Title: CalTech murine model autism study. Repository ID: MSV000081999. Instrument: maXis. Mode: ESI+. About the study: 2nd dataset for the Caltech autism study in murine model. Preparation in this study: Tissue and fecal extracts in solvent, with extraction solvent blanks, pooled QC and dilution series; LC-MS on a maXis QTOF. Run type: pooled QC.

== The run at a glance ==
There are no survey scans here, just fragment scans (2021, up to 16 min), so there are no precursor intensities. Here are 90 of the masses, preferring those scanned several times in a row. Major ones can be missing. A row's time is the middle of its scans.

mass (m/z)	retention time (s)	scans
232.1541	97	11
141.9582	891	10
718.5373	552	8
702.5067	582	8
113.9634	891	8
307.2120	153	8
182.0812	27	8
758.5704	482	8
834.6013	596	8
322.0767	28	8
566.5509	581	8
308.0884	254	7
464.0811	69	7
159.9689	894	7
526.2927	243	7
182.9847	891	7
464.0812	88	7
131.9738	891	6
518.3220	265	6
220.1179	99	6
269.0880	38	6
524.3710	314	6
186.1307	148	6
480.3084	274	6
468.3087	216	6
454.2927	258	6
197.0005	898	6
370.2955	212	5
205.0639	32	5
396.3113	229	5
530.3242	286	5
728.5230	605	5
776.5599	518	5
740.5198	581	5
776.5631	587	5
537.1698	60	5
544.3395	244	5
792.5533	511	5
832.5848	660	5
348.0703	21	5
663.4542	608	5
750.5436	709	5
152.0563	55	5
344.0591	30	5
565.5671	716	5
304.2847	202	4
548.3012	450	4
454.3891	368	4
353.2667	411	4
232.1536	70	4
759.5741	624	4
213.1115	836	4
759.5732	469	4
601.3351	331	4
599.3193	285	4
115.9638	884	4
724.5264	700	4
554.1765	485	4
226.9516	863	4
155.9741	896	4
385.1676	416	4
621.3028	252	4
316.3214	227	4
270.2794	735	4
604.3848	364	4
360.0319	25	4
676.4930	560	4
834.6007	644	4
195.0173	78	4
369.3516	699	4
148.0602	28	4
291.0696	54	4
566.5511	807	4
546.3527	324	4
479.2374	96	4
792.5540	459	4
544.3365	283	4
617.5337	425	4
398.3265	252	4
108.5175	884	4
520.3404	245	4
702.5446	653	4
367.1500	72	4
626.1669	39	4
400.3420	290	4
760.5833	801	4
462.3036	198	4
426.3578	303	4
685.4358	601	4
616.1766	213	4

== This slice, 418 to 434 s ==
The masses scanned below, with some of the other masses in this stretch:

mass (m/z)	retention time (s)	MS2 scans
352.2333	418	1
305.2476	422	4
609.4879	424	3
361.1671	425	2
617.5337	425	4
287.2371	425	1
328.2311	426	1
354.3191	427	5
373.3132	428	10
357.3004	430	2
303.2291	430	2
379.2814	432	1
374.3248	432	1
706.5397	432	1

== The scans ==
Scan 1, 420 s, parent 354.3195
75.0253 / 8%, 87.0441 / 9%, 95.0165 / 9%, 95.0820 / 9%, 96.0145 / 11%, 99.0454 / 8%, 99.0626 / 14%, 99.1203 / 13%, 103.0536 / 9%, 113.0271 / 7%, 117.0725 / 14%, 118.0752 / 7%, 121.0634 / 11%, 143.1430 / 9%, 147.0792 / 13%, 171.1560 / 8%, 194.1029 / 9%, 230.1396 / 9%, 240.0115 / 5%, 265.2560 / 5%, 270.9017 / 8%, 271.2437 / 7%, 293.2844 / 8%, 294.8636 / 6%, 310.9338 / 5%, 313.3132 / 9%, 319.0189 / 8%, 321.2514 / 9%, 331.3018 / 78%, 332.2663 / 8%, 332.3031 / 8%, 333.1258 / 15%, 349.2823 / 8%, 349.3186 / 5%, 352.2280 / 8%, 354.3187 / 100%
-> By mass alone: 143.1430 C9H19O+, 103.0536 C8H7+, 87.0441 C4H7O2+. Formula: undetermined. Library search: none.

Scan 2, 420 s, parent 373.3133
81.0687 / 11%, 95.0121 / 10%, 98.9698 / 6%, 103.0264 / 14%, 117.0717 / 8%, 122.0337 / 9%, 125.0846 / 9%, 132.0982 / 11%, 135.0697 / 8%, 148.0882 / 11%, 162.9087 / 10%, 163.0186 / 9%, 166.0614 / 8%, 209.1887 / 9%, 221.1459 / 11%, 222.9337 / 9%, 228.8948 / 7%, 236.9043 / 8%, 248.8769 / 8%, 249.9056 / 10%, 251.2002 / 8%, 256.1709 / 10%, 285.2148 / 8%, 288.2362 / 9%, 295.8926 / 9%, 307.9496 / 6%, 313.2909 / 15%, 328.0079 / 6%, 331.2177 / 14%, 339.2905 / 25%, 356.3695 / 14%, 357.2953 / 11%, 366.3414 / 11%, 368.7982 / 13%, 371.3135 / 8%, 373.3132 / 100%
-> Neutral losses: C2H4O2 to 313.2909. By mass alone: 95.0121 C5H3O2+. Formula: undetermined. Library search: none.

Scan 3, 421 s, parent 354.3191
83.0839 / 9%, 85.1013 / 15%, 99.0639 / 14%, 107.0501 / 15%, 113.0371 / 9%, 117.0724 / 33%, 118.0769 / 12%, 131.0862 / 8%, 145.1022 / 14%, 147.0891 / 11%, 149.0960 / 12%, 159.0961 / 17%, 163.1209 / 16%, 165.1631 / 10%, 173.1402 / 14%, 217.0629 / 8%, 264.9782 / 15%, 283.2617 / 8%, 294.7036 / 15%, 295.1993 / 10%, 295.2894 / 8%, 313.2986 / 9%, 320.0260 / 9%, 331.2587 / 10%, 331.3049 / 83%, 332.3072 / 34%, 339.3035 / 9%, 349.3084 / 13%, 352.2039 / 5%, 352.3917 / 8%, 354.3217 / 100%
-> By mass alone: 165.1631 C12H21+, 149.0960 C10H13O+, 85.1013 C6H13+. Formula: undetermined. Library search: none.

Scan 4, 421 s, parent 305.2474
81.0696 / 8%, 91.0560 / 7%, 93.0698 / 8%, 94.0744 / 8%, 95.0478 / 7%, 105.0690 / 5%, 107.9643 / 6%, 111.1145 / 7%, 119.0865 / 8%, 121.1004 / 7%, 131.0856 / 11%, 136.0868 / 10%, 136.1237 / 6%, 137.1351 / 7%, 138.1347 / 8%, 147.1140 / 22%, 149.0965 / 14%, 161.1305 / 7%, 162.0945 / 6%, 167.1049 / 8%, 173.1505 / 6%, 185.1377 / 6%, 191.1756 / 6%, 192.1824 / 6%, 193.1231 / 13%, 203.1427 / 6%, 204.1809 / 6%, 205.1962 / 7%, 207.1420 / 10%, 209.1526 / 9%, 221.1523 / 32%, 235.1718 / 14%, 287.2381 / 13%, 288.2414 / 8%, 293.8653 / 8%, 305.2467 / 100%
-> Ion formula C20H33O2+; adduct and structure open.

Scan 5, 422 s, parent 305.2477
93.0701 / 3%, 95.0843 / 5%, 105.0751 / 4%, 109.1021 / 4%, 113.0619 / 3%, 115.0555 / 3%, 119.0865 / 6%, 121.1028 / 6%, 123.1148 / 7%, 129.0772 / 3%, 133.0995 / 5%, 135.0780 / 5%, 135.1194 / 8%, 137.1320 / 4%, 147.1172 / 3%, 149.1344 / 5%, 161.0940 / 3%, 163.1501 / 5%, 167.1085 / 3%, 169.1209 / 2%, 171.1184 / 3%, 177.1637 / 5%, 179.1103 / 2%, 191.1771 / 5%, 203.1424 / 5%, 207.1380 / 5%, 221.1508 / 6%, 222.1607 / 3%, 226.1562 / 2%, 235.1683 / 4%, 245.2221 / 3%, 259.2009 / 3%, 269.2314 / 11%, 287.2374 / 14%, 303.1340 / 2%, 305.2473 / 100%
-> Ion formula C20H33O2+; adduct and structure open.

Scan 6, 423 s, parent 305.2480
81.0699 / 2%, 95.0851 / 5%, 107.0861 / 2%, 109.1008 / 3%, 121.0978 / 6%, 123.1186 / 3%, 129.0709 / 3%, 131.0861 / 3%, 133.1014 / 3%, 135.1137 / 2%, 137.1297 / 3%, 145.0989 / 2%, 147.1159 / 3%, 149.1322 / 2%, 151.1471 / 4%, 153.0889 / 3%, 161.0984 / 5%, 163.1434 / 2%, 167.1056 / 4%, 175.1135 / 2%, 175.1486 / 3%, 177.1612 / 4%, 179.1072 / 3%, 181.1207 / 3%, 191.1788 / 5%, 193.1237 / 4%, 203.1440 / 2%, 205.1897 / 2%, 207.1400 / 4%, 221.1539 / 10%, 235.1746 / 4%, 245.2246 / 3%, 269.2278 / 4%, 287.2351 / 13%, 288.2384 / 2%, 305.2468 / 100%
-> Ion formula C20H33O2+; adduct and structure open.

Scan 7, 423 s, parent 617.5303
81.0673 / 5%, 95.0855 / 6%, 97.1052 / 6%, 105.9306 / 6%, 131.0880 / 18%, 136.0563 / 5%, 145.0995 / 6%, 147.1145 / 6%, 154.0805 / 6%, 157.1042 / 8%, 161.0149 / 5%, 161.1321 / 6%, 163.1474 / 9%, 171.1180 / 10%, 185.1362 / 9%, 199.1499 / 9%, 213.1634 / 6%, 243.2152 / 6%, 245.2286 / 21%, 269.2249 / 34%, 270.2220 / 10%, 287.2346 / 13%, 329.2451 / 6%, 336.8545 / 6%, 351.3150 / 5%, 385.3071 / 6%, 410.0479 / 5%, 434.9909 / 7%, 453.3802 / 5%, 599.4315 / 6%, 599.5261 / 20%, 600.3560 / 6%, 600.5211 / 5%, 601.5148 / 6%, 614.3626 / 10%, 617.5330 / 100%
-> By mass alone: 163.1474 C12H19+, 161.1321 C12H17+, 95.0855 C7H11+. Formula: undetermined. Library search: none.

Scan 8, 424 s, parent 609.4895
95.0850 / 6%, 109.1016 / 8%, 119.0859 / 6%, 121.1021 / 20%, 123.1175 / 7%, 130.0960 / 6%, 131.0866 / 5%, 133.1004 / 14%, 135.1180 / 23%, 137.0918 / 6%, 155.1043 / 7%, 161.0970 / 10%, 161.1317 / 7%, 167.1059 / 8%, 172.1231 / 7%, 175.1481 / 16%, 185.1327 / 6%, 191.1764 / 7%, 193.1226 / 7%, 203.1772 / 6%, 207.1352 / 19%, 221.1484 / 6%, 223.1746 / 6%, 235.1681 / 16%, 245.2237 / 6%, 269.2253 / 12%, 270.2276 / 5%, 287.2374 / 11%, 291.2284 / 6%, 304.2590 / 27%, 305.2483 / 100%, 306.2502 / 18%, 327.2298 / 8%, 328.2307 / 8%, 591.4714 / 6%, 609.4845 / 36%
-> Ion formula C40H65O4+; adduct and structure open.
Peak formulas, by exact mass: 609.4845: precursor | 327.2298: C22H31O2+ | 305.2483: C20H33O2+ | 287.2374: C20H31O+ | 269.2253: C20H29+ | 235.1681: C15H23O2+ | 193.1226: C12H17O2+ | 185.1327: C14H17+ | 175.1481: C13H19+ | 167.1059: C10H15O2+ | 161.1317: C12H17+ | 133.1004: C10H13+ | 123.1175: C9H15+ | 119.0859: C9H11+ | 109.1016: C8H13+ | 95.0850: C7H11+

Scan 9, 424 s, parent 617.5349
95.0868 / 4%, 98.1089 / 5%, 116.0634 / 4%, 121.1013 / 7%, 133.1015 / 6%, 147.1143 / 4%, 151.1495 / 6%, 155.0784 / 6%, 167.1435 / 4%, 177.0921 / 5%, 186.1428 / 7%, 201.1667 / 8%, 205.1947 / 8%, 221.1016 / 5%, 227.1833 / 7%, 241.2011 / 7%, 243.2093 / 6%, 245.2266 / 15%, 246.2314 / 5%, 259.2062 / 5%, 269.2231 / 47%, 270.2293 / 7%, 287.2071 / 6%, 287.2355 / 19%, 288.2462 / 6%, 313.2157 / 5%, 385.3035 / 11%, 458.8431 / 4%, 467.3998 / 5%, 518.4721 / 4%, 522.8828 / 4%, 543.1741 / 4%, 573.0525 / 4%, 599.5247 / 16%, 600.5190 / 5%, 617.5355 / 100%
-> Neutral losses: H2O to 599.5247. By mass alone: 167.1435 C11H19O+, 133.1015 C10H13+, 121.1013 C9H13+. Formula: undetermined. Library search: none.

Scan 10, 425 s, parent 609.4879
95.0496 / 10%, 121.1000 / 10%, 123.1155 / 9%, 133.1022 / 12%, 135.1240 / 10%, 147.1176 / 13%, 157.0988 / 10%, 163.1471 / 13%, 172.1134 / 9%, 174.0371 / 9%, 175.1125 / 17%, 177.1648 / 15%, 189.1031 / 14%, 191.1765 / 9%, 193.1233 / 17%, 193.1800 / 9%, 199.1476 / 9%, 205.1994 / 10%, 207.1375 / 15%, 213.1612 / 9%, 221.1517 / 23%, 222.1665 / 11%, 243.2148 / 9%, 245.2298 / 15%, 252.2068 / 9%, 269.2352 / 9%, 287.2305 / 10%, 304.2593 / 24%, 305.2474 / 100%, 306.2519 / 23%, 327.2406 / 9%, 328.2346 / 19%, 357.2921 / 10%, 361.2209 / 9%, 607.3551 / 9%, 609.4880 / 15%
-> Best ion formula, uncertain: C40H65O4+. Another ion of the same compound would help confirm this.

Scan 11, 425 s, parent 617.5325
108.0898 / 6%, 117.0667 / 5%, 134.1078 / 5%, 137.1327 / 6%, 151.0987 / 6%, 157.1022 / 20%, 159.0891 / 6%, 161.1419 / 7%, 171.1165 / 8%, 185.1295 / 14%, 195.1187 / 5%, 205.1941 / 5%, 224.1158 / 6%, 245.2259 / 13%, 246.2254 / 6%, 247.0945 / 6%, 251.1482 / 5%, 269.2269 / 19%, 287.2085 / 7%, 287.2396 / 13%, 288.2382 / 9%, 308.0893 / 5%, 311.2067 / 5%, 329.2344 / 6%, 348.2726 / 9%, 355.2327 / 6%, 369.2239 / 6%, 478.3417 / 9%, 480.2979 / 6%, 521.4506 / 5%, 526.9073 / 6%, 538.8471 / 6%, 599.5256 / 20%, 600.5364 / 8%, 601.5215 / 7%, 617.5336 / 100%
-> By mass alone: 171.1165 C13H15+, 137.1327 C10H17+. Formula: undetermined. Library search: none.

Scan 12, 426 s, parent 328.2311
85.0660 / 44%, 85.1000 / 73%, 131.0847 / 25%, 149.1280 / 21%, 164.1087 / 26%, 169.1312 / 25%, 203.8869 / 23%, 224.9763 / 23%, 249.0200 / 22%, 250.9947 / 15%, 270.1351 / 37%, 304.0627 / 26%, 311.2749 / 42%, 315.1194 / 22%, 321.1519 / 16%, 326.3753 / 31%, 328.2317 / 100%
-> By mass alone: 149.1280 C6H17N2O2+. Formula: undetermined. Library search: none.

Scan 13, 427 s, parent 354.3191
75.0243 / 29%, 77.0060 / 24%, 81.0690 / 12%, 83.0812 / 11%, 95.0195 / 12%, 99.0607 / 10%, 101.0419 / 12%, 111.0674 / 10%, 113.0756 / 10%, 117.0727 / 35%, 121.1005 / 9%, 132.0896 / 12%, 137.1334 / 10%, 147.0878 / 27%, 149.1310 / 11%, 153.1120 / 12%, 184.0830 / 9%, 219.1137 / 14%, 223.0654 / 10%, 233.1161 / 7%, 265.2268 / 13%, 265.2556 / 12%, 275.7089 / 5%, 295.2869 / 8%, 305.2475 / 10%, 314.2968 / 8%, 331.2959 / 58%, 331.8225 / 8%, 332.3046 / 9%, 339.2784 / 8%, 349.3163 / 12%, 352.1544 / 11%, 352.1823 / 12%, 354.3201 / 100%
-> By mass alone: 121.1005 C9H13+, 81.0690 C6H9+. Formula: undetermined. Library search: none.

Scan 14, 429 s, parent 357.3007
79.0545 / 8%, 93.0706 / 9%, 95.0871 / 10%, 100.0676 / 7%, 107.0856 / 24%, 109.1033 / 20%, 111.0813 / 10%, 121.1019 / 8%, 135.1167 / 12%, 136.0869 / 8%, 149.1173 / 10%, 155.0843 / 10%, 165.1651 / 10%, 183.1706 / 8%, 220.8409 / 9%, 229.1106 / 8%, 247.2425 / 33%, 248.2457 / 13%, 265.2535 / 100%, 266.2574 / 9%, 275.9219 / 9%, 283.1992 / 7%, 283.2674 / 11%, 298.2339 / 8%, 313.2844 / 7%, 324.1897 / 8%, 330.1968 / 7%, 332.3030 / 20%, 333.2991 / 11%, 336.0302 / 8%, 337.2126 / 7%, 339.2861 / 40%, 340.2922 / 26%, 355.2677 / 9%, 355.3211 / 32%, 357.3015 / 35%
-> Ion formula C21H41O4+; adduct and structure open.

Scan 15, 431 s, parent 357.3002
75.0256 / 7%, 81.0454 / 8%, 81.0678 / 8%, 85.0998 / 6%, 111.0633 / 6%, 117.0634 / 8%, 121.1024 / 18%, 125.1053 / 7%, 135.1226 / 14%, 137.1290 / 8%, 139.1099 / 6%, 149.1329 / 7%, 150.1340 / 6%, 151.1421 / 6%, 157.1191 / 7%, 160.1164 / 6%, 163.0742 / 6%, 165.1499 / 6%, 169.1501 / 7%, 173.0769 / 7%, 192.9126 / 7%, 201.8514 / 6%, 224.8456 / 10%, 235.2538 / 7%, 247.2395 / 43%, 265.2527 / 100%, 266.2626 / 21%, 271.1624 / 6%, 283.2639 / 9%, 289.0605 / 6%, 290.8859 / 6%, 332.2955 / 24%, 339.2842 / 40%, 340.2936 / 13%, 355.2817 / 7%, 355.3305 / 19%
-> Ion formula C21H41O4+; adduct and structure open. Some main peaks are unassigned, so the spectrum may be mixed.

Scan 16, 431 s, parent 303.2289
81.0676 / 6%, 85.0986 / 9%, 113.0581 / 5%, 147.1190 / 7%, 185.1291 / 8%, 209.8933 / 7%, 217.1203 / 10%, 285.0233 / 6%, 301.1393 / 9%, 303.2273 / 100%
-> Best ion formula, uncertain: C18H32NaO2+. A better scan would help confirm this.

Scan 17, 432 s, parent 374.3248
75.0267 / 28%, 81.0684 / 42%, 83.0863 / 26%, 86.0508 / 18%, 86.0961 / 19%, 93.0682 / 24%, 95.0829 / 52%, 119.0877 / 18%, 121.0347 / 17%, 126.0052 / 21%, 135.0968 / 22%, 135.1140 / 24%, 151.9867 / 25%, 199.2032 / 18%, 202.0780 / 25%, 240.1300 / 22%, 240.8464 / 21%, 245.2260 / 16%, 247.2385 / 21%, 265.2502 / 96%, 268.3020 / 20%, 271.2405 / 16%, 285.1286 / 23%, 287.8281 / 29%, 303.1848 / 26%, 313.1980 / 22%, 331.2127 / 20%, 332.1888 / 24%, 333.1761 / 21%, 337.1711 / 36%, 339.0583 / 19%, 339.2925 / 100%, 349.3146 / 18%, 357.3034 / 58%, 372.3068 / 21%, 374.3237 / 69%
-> Best ion formula, uncertain: C21H44NO4+. A better scan would help confirm this.

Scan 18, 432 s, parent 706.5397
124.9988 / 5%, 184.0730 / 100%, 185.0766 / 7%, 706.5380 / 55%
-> Fragments are those of a phosphatidylcholine. Mass fits PC 30:0, C38H76NO8P, as [M+H]+.
Peak formulas, by exact mass: 706.5380: precursor | 184.0730: C5H15NO4P+ | 124.9988: C2H6O4P+

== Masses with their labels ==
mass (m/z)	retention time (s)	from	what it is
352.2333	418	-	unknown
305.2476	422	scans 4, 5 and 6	probably C20H33O2+
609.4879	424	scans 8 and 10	C40H65O4+
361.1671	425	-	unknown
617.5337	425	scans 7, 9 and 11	unknown
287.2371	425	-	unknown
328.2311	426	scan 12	unknown
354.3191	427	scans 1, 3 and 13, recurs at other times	unknown (perhaps background, or a peak's tail)
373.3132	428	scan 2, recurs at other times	unknown (perhaps background, or a peak's tail)
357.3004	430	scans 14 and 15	probably C21H41O4+
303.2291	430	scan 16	tentatively C18H32NaO2+
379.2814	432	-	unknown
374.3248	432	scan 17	tentatively C21H44NO4+
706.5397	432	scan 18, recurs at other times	PC 30:0, C38H76NO8P [M+H]+ (perhaps background, or a peak's tail)